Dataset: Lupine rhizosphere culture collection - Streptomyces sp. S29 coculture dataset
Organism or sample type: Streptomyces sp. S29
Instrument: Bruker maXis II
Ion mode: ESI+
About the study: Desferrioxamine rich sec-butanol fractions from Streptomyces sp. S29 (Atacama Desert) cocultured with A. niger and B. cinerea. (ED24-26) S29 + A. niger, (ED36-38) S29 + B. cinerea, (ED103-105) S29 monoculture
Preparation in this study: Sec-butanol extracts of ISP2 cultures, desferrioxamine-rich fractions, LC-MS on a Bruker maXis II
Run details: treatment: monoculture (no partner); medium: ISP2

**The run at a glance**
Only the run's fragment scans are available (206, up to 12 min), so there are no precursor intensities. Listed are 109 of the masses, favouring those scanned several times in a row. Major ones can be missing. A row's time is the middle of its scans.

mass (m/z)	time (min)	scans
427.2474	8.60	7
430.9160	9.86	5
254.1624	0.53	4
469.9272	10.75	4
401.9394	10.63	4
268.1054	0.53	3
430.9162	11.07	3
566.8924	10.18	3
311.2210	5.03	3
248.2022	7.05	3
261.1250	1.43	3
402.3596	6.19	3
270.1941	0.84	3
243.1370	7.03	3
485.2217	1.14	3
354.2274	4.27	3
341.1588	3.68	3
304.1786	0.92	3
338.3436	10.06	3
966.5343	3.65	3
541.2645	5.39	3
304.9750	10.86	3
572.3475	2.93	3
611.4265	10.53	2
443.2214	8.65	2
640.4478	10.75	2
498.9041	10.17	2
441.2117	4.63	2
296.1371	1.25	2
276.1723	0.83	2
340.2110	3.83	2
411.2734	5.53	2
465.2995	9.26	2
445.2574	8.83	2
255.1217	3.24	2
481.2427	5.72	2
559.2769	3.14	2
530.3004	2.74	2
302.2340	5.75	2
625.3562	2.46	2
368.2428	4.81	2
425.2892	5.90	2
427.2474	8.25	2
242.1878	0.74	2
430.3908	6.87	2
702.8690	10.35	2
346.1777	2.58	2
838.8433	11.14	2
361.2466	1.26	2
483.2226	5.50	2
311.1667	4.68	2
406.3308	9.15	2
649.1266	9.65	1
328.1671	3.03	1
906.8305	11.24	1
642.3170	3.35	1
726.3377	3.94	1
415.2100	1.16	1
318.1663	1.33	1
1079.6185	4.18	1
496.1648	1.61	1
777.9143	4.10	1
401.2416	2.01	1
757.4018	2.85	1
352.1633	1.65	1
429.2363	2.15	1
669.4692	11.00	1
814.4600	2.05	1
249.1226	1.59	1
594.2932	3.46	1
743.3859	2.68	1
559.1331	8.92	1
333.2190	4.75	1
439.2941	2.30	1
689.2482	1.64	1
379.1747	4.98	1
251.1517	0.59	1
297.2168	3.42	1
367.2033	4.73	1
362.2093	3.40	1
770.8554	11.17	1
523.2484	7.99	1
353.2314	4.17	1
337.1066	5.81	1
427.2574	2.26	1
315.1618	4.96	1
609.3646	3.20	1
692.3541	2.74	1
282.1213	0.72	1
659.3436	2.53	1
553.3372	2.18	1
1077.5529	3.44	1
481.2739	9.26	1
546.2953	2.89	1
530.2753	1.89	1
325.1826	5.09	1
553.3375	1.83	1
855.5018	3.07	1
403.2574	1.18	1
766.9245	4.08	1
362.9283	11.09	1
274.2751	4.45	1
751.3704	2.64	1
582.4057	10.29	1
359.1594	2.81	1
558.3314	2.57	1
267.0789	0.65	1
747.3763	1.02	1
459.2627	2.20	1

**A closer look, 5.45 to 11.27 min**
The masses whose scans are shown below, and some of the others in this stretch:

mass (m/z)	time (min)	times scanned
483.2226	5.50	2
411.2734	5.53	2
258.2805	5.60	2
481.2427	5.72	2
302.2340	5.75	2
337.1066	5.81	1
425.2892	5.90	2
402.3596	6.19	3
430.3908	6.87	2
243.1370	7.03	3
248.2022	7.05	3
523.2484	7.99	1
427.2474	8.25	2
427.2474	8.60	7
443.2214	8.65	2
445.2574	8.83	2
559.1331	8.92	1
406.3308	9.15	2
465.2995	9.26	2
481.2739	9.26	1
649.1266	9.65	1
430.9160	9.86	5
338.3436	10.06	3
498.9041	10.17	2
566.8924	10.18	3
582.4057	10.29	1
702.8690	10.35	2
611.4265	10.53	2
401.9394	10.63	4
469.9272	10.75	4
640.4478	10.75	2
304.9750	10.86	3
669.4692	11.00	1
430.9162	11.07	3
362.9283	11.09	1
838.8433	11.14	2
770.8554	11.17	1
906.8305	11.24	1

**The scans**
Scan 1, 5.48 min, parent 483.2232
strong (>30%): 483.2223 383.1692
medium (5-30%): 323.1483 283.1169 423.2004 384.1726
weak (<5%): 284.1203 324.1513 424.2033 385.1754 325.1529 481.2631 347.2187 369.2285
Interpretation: Precursor loses C2H4O2 to 423.2004. Peaks explained: 323.1483 C17H23O6+, 283.1169 C14H19O6+. Ion formula probably C22H36NaO10+. (p = 0.58)

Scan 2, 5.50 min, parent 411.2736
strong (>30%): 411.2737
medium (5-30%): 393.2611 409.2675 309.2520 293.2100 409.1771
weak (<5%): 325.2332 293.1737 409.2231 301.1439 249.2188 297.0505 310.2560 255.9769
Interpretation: Precursor loses H2O to 393.2611, C6H10O5 to 249.2188.

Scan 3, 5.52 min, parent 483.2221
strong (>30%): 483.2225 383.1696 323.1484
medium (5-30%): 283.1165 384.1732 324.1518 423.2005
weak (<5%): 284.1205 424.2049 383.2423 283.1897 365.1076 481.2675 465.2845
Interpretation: Assigned ions: 383.1696 C19H27O8+, 323.1484 C17H23O6+, 283.1897 C16H27O4+. Ion formula probably C22H36NaO10+. (p = 0.58)

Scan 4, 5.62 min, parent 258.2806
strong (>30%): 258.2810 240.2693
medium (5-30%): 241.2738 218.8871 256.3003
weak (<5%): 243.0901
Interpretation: Precursor loses H2O to 240.2693. Tentative formulas, best first: C16H36NO+ 0.90. The first would be C16H35NO as [M+H]+.

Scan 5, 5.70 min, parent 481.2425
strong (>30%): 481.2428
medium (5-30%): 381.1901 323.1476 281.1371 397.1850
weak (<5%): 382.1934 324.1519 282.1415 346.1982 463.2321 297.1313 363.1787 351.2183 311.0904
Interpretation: No annotation.

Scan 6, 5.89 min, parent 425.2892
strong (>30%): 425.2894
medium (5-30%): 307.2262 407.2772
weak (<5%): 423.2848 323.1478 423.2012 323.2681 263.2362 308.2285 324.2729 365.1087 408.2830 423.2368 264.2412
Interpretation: Precursor loses H2O to 407.2772. Ion formula probably C22H42NaO6+.

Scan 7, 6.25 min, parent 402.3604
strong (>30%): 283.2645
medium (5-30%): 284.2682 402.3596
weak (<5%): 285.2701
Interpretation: Likely 2-hexadecanoyloxyethyl-bis(2-hydroxyethyl)-methylazanium, CCCCCCCCCCCCCCCC(=O)OCC[N+](C)(CCO)CCO or a close isomer (C23H48NO4, [M]+). (p = 0.70)

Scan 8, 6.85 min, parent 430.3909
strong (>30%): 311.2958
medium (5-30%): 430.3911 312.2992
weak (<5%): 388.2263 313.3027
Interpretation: [M]+ of C25H52NO4; a weak lead is bis(2-hydroxyethyl)-methyl-(2-octadecanoyloxyethyl)azanium, CCCCCCCCCCCCCCCCCC(=O)OCC[N+](C)(CCO)CCO or something close to it. (p = 0.62)

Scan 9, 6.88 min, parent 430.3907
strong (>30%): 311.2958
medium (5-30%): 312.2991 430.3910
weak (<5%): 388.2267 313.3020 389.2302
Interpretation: [M]+ of C25H52NO4; a weak lead is bis(2-hydroxyethyl)-methyl-(2-octadecanoyloxyethyl)azanium, CCCCCCCCCCCCCCCCCC(=O)OCC[N+](C)(CCO)CCO or something close to it. (p = 0.62)

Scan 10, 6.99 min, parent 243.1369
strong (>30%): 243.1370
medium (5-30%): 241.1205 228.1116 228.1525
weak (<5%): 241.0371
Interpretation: Ion formula probably C14H20NaO2+.

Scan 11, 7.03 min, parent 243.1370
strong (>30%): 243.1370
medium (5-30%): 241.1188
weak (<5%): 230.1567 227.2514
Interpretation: Ion formula probably C14H20NaO2+.

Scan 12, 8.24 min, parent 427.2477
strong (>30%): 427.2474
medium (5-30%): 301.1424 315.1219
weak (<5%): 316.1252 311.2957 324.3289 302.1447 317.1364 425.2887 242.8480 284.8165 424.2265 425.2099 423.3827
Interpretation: Ion formula probably C24H36NaO5+.

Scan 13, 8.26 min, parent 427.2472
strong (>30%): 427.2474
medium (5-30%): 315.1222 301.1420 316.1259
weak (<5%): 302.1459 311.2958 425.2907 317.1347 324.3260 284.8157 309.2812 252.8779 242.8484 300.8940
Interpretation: Ion formula probably C24H36NaO5+. A better scan would help confirm this.

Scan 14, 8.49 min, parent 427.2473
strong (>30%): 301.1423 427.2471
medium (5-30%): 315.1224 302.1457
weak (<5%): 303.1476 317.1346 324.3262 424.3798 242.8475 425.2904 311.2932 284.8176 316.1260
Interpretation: Ion formula probably C24H36NaO5+. (p = 0.77)

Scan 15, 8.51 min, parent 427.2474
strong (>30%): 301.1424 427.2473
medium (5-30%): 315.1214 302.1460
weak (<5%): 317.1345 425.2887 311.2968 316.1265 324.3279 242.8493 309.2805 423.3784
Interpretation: Ion formula probably C24H36NaO5+. (p = 0.77)

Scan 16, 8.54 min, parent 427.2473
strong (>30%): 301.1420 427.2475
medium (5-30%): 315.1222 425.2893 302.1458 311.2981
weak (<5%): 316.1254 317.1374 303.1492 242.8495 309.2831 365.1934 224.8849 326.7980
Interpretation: Ion formula probably C24H36NaO5+. (p = 0.77)

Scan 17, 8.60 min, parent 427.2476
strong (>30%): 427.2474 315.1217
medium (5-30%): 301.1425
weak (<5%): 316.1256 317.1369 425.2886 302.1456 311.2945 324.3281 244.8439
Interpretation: Assigned product ions: 315.1217 C16H20NaO5+, 301.1425 C18H21O4+. Likely formula C24H36O5 ([M+Na]+, ion C24H36NaO5+). (p = 0.85)

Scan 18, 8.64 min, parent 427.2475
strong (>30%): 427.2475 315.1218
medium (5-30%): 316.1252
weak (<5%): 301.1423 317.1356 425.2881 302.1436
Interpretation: Likely formula C24H36O5 ([M+Na]+, ion C24H36NaO5+). (p = 0.85)

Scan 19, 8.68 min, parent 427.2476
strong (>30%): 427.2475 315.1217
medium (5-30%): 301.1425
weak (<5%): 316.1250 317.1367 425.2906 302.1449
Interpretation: Likely formula C24H36O5 ([M+Na]+, ion C24H36NaO5+). (p = 0.85)

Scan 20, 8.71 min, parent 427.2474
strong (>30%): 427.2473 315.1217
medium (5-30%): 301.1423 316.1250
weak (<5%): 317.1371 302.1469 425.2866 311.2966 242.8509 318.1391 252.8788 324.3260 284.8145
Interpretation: Likely formula C24H36O5 ([M+Na]+, ion C24H36NaO5+). (p = 0.85)

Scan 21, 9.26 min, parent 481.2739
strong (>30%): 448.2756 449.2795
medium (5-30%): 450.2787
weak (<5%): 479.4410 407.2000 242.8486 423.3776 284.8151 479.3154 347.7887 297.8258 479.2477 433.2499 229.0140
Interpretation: Tentative formulas, best first: C26H42O6P+ 0.33.

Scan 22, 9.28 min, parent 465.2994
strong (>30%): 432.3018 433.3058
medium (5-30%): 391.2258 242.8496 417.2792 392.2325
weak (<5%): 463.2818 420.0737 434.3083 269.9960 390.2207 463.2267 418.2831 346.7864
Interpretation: Tentative formulas, best first: C23H46O7P+ 0.44.

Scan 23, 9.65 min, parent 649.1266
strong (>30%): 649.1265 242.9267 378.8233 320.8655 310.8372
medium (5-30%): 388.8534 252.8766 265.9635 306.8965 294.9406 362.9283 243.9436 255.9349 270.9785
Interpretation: Likely inorganic or metal-containing ion. (p = 0.80)

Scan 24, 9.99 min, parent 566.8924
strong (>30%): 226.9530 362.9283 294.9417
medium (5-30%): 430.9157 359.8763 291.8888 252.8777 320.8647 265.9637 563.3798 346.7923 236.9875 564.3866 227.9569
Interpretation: Likely salt cluster ion. (p = 0.65)

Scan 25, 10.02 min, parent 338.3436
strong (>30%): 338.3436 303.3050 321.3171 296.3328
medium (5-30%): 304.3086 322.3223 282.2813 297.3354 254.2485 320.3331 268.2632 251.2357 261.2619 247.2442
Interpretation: Precursor loses H2O + NH3 to 303.3050. A weak lead: FA 22:1 amide, C22H43NO, [M+H]+.

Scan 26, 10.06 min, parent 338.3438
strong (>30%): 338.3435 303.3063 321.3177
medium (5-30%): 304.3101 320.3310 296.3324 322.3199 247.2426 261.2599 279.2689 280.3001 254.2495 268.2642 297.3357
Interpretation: Precursor loses H2O to 320.3310, C2H2O to 296.3324, C3H9N to 279.2689. Fragments: 320.3310 C22H42N+, 296.3324 C20H42N+, 279.2689 C19H35O+. The ion is C22H44NO+.

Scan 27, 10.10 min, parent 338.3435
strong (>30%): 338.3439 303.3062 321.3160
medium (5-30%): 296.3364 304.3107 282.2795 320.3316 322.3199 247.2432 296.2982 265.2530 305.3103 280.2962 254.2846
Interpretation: Precursor loses NH3 to 321.3160, H2O to 320.3316, C4H8 to 282.2795.

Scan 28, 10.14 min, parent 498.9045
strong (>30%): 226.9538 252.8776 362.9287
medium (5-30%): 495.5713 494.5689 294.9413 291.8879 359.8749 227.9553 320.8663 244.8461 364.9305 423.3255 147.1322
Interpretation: Likely salt cluster ion. (p = 0.80)

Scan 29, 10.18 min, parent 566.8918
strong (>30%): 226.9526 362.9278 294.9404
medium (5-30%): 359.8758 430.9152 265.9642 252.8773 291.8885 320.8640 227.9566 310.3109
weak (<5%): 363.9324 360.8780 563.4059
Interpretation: Likely salt cluster ion. (p = 0.65)

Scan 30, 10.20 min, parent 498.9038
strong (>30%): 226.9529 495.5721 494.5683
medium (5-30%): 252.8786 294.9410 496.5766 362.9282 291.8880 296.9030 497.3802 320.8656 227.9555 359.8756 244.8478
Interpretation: Likely salt cluster ion. (p = 0.80)

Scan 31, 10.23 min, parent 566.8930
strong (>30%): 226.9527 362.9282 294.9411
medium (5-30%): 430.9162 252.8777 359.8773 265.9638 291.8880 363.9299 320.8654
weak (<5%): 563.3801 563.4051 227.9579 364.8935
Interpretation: Likely salt cluster ion. (p = 0.80)

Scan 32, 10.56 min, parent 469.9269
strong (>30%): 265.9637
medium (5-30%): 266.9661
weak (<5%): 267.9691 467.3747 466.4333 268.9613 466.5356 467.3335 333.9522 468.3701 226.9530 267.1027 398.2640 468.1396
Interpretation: Likely inorganic or metal-containing ion. (p = 0.80)

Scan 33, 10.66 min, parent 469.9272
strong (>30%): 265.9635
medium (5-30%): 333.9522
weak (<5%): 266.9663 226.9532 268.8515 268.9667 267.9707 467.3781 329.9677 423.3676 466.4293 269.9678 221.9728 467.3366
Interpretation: Likely inorganic or metal-containing ion. (p = 0.80)

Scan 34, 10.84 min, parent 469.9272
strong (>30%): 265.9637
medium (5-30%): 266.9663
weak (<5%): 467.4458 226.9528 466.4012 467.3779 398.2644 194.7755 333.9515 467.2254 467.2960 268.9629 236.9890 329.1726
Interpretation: Likely inorganic or metal-containing ion. (p = 0.80)

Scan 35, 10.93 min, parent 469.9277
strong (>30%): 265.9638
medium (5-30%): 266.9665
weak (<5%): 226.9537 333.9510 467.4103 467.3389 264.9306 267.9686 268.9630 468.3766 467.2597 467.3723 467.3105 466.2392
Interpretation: Likely inorganic or metal-containing ion. (p = 0.80)

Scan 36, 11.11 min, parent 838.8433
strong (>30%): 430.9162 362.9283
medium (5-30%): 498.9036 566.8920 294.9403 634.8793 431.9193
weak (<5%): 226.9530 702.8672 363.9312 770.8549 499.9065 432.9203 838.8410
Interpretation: Likely salt cluster ion. (p = 0.92)

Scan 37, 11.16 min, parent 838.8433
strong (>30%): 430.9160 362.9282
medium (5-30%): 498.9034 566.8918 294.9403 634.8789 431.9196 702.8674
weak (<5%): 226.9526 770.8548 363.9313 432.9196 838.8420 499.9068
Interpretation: Likely salt cluster ion. (p = 0.92)

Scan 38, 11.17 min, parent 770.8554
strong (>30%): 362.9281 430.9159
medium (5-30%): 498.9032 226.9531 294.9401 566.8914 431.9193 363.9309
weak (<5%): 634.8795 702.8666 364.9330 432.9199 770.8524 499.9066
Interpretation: Likely salt cluster ion. (p = 0.90)

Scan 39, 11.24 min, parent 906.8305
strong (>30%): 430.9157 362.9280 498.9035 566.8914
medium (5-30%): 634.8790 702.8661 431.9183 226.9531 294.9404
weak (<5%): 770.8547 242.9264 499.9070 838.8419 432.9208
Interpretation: Likely salt cluster ion. (p = 0.64)

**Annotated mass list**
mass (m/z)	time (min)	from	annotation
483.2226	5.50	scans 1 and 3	tentatively C22H36NaO10+
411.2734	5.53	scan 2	unlabelled
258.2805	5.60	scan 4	unlabelled
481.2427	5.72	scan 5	unlabelled
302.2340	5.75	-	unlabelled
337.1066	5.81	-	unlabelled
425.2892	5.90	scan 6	tentatively C22H42NaO6+
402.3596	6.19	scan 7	likely 2-hexadecanoyloxyethyl-bis(2-hydroxyethyl)-methylazanium or an isomer, C23H48NO4 [M]+, usually a lab contaminant
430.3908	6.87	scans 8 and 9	tentatively bis(2-hydroxyethyl)-methyl-(2-octadecanoyloxyethyl)azanium or an isomer, C25H52NO4 [M]+, usually a lab contaminant
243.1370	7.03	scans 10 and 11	tentatively C14H20NaO2+
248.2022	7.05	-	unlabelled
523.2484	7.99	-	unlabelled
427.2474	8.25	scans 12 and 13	tentatively C24H36NaO5+
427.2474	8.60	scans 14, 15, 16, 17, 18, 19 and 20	probably C24H36O5 [M+Na]+
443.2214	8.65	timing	probably [M+K]+ of the molecule that gives 427.2474 (C24H36O5)
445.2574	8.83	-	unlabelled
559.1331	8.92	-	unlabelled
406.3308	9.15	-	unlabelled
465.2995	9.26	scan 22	unlabelled
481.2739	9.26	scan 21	unlabelled
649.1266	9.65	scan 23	probably an inorganic or metal-containing ion
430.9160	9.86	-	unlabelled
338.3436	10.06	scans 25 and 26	tentatively FA 22:1 amide, C22H43NO [M+H]+, usually a lab contaminant
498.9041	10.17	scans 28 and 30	probably a salt cluster ion
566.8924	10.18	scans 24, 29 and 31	probably a salt cluster ion
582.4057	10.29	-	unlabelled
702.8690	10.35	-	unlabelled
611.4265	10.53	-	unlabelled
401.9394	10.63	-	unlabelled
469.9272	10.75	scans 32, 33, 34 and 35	probably an inorganic or metal-containing ion
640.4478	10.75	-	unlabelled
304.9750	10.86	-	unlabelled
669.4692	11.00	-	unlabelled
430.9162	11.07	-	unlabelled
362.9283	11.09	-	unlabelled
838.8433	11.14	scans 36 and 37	probably a salt cluster ion
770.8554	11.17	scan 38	probably a salt cluster ion
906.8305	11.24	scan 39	probably a salt cluster ion

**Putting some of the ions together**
- At 8.60 min, 2 masses probably come from one molecule, C24H36O5: 427.2474 [M+Na]+ and 443.2214 [M+K]+.